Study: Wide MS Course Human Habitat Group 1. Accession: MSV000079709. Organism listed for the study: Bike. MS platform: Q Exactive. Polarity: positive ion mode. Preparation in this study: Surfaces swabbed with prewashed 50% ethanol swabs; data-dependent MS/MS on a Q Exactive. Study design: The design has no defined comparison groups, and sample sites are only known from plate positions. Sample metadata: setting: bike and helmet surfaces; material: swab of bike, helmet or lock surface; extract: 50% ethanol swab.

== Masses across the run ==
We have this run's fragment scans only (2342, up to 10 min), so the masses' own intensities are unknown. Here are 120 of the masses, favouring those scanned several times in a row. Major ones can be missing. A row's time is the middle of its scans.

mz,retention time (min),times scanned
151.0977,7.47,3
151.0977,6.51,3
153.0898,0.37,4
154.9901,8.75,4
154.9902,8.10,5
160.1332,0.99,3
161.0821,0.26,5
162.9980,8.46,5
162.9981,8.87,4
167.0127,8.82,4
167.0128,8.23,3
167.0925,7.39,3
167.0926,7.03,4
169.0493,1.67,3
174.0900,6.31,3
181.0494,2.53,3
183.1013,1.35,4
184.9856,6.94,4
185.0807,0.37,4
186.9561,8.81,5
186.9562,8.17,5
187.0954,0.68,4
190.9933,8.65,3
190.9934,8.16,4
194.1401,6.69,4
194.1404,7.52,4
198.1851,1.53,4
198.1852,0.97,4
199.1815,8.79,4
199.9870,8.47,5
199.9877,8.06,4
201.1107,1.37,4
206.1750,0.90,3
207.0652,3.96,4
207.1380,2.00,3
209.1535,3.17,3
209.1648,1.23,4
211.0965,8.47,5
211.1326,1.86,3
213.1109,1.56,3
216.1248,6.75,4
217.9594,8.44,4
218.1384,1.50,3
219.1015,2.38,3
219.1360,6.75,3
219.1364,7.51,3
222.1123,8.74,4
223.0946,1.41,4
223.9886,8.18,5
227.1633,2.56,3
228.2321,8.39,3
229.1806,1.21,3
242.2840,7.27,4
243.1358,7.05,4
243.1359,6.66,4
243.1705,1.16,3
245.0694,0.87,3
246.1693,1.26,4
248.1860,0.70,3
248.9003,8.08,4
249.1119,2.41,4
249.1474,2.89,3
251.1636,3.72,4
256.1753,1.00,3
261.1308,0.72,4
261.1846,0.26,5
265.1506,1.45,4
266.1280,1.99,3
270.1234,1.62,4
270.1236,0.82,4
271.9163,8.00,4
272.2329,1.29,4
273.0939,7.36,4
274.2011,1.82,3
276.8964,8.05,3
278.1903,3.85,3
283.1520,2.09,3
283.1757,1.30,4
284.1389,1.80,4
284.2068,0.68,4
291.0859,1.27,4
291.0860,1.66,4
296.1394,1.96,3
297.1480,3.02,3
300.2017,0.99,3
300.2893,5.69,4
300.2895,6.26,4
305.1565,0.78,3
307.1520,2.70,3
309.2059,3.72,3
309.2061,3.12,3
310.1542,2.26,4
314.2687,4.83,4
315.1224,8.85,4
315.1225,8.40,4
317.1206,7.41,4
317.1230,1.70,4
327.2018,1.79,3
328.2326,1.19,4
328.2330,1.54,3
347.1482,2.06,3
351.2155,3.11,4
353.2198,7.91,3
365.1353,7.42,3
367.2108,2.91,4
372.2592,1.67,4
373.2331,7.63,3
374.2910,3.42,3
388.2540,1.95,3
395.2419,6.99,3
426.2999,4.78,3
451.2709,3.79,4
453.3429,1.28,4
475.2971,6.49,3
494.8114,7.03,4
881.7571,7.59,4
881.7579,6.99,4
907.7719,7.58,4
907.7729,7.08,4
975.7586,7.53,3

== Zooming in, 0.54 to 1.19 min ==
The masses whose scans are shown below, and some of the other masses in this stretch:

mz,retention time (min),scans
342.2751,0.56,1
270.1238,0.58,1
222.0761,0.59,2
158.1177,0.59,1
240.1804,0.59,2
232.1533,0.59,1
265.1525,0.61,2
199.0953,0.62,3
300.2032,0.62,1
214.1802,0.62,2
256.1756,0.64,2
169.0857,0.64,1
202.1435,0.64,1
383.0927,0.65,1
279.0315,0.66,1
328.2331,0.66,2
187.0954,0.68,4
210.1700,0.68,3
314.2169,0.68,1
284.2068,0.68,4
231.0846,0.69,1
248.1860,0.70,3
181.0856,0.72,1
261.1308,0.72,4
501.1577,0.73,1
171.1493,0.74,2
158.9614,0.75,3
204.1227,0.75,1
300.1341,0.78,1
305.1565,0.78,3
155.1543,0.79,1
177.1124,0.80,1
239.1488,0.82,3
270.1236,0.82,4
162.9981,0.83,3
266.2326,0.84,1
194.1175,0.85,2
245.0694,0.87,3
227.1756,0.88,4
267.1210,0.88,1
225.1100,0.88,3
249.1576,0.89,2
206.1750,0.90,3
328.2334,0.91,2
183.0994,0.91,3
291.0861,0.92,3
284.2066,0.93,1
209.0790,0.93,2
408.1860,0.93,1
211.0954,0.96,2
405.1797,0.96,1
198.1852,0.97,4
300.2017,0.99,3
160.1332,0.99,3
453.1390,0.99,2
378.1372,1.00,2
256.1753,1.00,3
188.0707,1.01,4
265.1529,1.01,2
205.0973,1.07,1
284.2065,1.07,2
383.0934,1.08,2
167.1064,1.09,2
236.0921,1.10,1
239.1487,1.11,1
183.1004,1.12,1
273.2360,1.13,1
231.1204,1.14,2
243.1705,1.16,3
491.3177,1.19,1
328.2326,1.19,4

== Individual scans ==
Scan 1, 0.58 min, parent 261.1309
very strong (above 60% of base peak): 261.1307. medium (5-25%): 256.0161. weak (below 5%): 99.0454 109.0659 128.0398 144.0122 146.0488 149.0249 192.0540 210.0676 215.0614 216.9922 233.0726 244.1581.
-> Tentative composition C10H22NaO6+. This ion alone may not settle the call.

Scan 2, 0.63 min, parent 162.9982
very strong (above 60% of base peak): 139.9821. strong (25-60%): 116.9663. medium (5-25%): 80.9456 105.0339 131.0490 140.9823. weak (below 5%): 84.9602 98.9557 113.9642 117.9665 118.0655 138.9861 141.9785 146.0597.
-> Reads as inorganic or metal-containing ion. Estimated probability 0.80.

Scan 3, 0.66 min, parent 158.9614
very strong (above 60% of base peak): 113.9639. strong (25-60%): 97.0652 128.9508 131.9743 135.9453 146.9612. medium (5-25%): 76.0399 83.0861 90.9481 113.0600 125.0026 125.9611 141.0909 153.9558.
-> Reads as salt cluster ion. Estimated probability 0.80.

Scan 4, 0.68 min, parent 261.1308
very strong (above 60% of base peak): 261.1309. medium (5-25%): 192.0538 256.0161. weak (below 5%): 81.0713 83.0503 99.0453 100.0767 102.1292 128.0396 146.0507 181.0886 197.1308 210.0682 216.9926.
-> Tentative composition C10H22NaO6+. This ion alone may not settle the call.

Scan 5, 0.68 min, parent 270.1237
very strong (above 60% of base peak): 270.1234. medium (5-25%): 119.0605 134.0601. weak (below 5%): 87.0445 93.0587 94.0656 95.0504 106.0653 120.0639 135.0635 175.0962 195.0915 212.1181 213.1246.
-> Ion C15H16N3O2+, likely [M+H]+ of C15H15N3O2; structure open. Estimated probability 0.95.
Annotated peaks:
270.1234 C15H16N3O2+ (precursor)
212.1181 C13H14N3+ (C2H2O2 lost)
195.0915 C13H11N2+ (C2H5NO2 lost)
134.0601 C8H8NO+
119.0605 C7H7N2+
106.0653 C7H8N+
94.0656 C6H8N+
87.0445 C4H7O2+

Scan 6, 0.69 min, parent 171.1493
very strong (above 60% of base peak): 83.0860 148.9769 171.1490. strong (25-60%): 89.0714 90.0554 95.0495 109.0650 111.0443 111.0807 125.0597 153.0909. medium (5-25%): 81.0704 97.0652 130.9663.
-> Tentative composition C9H19N2O+. Some main peaks are unassigned, so the spectrum may be mixed.

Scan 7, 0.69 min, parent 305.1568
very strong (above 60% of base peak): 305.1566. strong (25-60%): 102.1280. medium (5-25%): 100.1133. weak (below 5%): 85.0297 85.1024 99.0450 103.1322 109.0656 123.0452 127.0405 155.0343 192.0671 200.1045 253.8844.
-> Tentative composition C12H26NaO7+. This ion alone may not settle the call.

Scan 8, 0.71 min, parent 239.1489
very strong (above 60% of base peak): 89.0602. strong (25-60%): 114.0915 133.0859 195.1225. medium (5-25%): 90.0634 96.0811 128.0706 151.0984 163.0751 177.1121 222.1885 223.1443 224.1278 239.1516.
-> Composition C10H23O6+; not identified further. Estimated probability 0.99. Class: Organooxygen compounds. Possibly formed in the source.
Annotated peaks:
239.1516 C10H23O6+ (precursor)
195.1225 C8H19O5+ (C2H4O lost)
177.1121 C8H17O4+ (C2H6O2 lost)
133.0859 C6H13O3+
89.0602 C4H9O2+

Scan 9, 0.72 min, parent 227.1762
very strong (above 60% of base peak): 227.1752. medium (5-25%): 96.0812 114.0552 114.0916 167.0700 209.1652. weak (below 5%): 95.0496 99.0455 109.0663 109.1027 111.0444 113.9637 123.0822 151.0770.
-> Composition C12H23N2O2+; not identified further. A better scan would help confirm this.

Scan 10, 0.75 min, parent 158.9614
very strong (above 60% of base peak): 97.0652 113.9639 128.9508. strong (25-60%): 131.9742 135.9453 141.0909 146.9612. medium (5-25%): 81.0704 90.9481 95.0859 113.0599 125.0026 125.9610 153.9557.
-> Reads as salt cluster ion. Estimated probability 0.97.

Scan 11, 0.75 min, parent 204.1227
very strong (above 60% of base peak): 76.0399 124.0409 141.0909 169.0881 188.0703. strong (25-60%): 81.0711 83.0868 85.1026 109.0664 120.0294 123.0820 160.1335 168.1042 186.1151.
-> Composition C9H18NO4+; not identified further.

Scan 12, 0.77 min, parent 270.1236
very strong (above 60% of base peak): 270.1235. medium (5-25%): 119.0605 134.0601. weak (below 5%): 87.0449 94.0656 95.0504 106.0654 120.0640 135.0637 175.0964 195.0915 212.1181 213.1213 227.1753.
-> Ion C15H16N3O2+, likely [M+H]+ of C15H15N3O2; structure open. Estimated probability 0.94.
Annotated peaks:
270.1235 C15H16N3O2+ (precursor)
212.1181 C13H14N3+ (C2H2O2 lost)
195.0915 C13H11N2+ (C2H5NO2 lost)
134.0601 C8H8NO+
119.0605 C7H7N2+
106.0654 C7H8N+
94.0656 C6H8N+
87.0449 C4H7O2+

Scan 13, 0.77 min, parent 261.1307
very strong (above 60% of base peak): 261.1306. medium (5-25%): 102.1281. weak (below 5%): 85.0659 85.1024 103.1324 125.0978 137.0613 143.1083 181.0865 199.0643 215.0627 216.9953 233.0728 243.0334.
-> Tentative composition C10H22NaO6+. This ion alone may not settle the call.

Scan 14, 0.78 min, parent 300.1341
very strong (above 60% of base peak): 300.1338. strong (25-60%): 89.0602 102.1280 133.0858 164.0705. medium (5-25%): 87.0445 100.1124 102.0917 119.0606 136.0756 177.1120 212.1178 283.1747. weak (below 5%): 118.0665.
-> Tentative composition C16H18N3O3+. Estimated probability 0.64.
Annotated peaks:
300.1338 C16H18N3O3+ (precursor)
212.1178 C13H14N3+ (C3H4O3 lost)
164.0705 C9H10NO2+
136.0756 C8H10NO+
119.0606 C7H7N2+
102.0917 C5H12NO+
87.0445 C4H7O2+

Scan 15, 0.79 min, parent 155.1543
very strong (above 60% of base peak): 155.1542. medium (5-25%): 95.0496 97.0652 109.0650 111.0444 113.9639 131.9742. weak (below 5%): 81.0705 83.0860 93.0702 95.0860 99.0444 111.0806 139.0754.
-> Tentative composition C9H19N2+. This ion alone may not settle the call.

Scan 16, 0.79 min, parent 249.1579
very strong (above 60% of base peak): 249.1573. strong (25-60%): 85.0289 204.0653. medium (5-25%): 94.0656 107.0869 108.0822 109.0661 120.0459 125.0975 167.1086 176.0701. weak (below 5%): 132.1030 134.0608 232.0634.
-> Tentative composition C12H22N2NaO2+. This ion alone may not settle the call.

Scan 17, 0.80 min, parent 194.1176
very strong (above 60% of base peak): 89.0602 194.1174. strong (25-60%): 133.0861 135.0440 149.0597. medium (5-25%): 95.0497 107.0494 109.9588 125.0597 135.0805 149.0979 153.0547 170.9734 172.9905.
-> Composition C11H16NO2+; not identified further. Estimated probability 0.99.
Annotated peaks:
194.1174 C11H16NO2+ (precursor)
149.0597 C9H9O2+ (C2H7N lost)
135.0805 C9H11O+ (C2H5NO lost)
135.0440 C8H7O2+ (C3H9N lost)
125.0597 C7H9O2+ (C4H7N lost)
107.0494 C7H7O+ (C4H9NO lost)
95.0497 C6H7O+ (C5H9NO lost)

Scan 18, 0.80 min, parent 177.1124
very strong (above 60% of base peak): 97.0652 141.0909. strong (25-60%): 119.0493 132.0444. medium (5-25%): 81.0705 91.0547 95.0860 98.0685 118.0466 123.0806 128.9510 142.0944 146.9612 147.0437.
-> Ion C8H17O4+, likely [M+H]+ of C8H16O4; structure open. Estimated probability 0.95.
Candidates for C8H16O4 [M+H]+, with the chance of each:
CC(O)C1(O)CCC(O)OC1C (in silico) 18%
2,3-Dihydropyrenophorolic acid, CC(O)CCC(O)CCC(=O)O 4%
none of these 78%
Annotated peaks:
141.0909 C8H13O2+ (2 H2O lost)
123.0806 C8H11O+ (3 H2O lost)
97.0652 C6H9O+
95.0860 C7H11+
91.0547 C7H7+
81.0705 C6H9+

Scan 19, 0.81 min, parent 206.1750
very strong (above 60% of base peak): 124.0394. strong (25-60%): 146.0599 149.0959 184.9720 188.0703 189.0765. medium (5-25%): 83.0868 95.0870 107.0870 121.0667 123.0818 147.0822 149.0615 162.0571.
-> Tentative composition C10H24NO3+. Some main peaks are unassigned, so the spectrum may be mixed.

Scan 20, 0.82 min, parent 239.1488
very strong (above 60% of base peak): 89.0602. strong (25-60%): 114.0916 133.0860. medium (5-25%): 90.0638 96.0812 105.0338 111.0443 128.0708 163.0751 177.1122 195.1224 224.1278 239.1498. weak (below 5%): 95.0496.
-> Composition C10H23O6+; not identified further. Estimated probability 0.98. Class: Organooxygen compounds. Possibly formed in the source.
Annotated peaks:
239.1498 C10H23O6+ (precursor)
195.1224 C8H19O5+ (C2H4O lost)
177.1122 C8H17O4+ (C2H6O2 lost)
133.0860 C6H13O3+
111.0443 C6H7O2+
105.0338 C7H5O+
95.0496 C6H7O+
89.0602 C4H9O2+

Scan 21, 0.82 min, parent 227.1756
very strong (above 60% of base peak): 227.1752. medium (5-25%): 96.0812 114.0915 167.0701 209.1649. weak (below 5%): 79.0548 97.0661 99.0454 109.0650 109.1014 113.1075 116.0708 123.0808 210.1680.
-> Composition C12H23N2O2+; not identified further. Estimated probability 0.99.
Annotated peaks:
227.1752 C12H23N2O2+ (precursor)
209.1649 C12H21N2O+ (H2O lost)
123.0808 C8H11O+
116.0708 C5H10NO2+
114.0915 C6H12NO+
113.1075 C6H13N2+
109.1014 C8H13+
109.0650 C7H9O+
96.0812 C6H10N+
79.0548 C6H7+

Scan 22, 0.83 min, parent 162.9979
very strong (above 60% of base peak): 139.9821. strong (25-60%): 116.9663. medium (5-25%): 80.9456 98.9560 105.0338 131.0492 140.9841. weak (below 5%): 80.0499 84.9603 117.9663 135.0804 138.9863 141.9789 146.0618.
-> Reads as inorganic or metal-containing ion. Estimated probability 0.80.

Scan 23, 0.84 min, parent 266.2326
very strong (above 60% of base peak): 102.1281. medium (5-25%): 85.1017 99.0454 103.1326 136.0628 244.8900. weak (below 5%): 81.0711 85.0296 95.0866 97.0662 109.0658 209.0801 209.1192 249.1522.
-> By mass alone: 102.1281 C6H16N+. No formula scored well. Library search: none.

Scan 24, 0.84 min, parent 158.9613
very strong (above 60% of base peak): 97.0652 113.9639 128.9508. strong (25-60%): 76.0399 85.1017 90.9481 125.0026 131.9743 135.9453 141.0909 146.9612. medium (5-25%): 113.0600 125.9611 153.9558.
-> Reads as salt cluster ion. Estimated probability 0.97.

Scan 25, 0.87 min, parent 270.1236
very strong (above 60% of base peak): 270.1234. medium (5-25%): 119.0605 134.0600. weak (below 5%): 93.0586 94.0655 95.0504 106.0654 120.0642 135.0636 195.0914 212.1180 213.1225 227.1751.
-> Ion C15H16N3O2+, likely [M+H]+ of C15H15N3O2; structure open. Estimated probability 0.95.
Annotated peaks:
270.1234 C15H16N3O2+ (precursor)
212.1180 C13H14N3+ (C2H2O2 lost)
195.0914 C13H11N2+ (C2H5NO2 lost)
134.0600 C8H8NO+
119.0605 C7H7N2+
106.0654 C7H8N+
94.0655 C6H8N+

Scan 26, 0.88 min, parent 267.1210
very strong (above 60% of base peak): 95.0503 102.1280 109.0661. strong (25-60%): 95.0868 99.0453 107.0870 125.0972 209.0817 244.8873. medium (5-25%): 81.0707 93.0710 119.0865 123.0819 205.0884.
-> By mass alone: 102.1280 C6H16N+. No formula scored well. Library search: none.

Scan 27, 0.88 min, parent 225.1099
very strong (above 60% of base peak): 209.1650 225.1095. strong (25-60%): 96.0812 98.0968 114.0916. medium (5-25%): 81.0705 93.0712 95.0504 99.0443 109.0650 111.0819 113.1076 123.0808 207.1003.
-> Tentative composition C10H18NaO4+. Some main peaks are unassigned, so the spectrum may be mixed.

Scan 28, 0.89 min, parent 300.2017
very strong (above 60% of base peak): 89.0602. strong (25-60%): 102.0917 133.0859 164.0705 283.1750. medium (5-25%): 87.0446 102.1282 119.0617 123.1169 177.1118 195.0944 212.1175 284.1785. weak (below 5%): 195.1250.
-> Composition C12H30NO7+; not identified further. Estimated probability 1.00. Class: Organooxygen compounds.
Annotated peaks:
283.1750 C12H27O7+ (NH3 lost)
133.0859 C6H13O3+
123.1169 C9H15+
89.0602 C4H9O2+
87.0446 C4H7O2+

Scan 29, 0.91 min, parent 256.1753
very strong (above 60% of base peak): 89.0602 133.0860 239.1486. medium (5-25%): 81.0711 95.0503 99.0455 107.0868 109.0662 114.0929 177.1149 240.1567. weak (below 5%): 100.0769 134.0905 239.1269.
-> Composition C10H26NO6+; not identified further. This ion alone may not settle the call. Estimated probability 0.94.
Annotated peaks:
239.1486 C10H23O6+ (NH3 lost)
133.0860 C6H13O3+
89.0602 C4H9O2+

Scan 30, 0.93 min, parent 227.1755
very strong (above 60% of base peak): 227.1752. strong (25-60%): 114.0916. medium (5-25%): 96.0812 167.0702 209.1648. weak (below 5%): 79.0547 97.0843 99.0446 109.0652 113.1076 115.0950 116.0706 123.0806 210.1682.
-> Composition C12H23N2O2+; not identified further. Estimated probability 0.99.
Annotated peaks:
227.1752 C12H23N2O2+ (precursor)
209.1648 C12H21N2O+ (H2O lost)
123.0806 C8H11O+
116.0706 C5H10NO2+
114.0916 C6H12NO+
113.1076 C6H13N2+
96.0812 C6H10N+
79.0547 C6H7+

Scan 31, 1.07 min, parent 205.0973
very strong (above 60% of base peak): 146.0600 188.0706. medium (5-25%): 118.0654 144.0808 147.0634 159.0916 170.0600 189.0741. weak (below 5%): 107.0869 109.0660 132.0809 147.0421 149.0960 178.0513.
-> Putatively Tryptophan (C11H12N2O2, [M+H]+): NC(Cc1c[nH]c2ccccc12)C(=O)O The spectrum does not separate it from O=C(O)CNCc1c[nH]c2ccccc12.
Annotated peaks:
188.0706 C11H10NO2+ (NH3 lost)
170.0600 C11H8NO+ (H2O + NH3 lost)
159.0916 C10H11N2+ (CH2O2 lost)
146.0600 C9H8NO+ (C2H5NO lost)
144.0808 C10H10N+ (CH3NO2 lost)
132.0809 C9H10N+ (C2H3NO2 lost)
118.0654 C8H8N+ (C3H5NO2 lost)

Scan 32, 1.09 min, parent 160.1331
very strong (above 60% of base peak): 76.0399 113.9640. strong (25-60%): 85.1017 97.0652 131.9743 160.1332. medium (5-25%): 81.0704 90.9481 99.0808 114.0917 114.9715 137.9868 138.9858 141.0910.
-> Composition C8H18NO2+; not identified further. Estimated probability 1.00. Class: Carboxylic acids and derivatives.
Annotated peaks:
160.1332 C8H18NO2+ (precursor)
114.0917 C6H12NO+ (C2H6O lost)
99.0808 C6H11O+ (C2H7NO lost)
97.0652 C6H9O+
85.1017 C6H13+ (C2H5NO2 lost)
81.0704 C6H9+
76.0399 C2H6NO2+ (C6H12 lost)

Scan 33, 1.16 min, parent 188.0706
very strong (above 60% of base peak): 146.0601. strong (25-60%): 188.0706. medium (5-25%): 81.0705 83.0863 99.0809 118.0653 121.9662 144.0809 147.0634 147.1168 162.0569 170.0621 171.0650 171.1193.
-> Comes out with scan 31, and together they fit one molecule, C11H12N2O2, as [M+H]+ there and [M+H-NH3]+ here. The ion is then C11H10NO2+.
Annotated peaks:
188.0706 C11H10NO2+ (precursor)
146.0601 C9H8NO+ (C2H2O lost)
144.0809 C10H10N+ (CO2 lost)
118.0653 C8H8N+ (C3H2O2 lost)

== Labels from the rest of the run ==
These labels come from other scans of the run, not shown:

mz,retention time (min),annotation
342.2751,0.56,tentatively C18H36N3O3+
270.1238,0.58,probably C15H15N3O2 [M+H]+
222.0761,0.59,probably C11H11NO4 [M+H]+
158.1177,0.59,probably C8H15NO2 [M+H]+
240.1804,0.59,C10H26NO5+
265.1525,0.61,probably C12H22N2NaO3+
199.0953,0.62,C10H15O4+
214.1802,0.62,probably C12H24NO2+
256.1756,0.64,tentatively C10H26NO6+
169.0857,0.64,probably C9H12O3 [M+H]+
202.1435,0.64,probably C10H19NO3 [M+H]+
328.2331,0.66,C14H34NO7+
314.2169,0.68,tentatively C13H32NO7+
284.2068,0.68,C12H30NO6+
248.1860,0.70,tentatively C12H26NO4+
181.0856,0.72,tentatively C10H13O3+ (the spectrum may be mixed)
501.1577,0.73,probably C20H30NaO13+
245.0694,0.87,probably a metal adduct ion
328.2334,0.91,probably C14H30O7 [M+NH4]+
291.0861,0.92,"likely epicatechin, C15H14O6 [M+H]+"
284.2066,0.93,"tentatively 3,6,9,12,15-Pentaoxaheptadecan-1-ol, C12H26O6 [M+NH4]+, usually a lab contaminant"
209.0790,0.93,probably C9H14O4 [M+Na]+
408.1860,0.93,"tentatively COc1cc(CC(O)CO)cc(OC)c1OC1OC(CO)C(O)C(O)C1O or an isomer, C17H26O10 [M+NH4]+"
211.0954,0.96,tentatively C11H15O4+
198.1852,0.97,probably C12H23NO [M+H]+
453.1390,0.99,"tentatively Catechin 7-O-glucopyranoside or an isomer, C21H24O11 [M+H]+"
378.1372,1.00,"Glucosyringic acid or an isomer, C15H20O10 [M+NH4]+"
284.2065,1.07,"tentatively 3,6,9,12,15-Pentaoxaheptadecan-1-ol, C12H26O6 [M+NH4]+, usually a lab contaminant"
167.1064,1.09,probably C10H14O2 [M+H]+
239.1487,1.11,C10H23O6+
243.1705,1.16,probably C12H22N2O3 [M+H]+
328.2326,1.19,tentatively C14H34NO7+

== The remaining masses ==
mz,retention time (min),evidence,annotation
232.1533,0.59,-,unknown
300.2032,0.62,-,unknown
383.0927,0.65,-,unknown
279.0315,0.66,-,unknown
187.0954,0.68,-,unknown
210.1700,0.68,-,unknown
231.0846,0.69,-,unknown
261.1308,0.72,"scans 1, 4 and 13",tentatively C10H22NaO6+
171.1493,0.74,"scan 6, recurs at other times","tentatively C9H19N2O+ (the spectrum may be mixed) (perhaps background, or a peak's tail)"
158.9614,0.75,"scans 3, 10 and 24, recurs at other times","probably a salt cluster ion (perhaps background, or a peak's tail)"
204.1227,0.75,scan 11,probably C9H18NO4+
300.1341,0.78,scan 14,tentatively C16H18N3O3+
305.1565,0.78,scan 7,tentatively C12H26NaO7+
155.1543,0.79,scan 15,tentatively C9H19N2+
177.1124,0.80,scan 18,probably C8H16O4 [M+H]+
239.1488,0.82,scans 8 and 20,C10H23O6+
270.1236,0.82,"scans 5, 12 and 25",probably C15H15N3O2 [M+H]+
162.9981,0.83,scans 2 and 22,probably an inorganic or metal-containing ion
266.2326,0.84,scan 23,unknown
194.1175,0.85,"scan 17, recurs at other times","C11H16NO2+ (perhaps background, or a peak's tail)"
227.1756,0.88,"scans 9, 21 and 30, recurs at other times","probably C12H23N2O2+ (perhaps background, or a peak's tail)"
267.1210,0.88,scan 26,unknown
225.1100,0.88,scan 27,tentatively C10H18NaO4+ (the spectrum may be mixed)
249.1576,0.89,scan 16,tentatively C12H22N2NaO2+
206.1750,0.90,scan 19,tentatively C10H24NO3+ (the spectrum may be mixed)
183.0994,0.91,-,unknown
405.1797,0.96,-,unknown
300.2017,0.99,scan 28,C12H30NO7+
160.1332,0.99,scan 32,C8H18NO2+
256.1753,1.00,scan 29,probably C10H26NO6+
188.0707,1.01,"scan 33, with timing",probably [M+H-NH3]+ of the molecule that gives 205.0973 (putatively Tryptophan or an isomer)
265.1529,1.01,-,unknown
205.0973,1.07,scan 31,"putatively Tryptophan or an isomer, C11H12N2O2 [M+H]+"
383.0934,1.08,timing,probably [M+Na]+ of the molecule that gives 378.1372 (Glucosyringic acid or an isomer)
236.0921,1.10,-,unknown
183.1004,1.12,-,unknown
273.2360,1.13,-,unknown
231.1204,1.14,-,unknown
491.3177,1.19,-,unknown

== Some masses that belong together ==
- At 1.00 min, 2 masses probably come from one molecule, Glucosyringic acid or an isomer (C15H20O10): 378.1372 [M+NH4]+ and 383.0934 [M+Na]+.
- At 1.07 min, 2 masses probably come from one molecule, putatively Tryptophan or an isomer (C11H12N2O2): 205.0973 [M+H]+ and 188.0707 [M+H-NH3]+.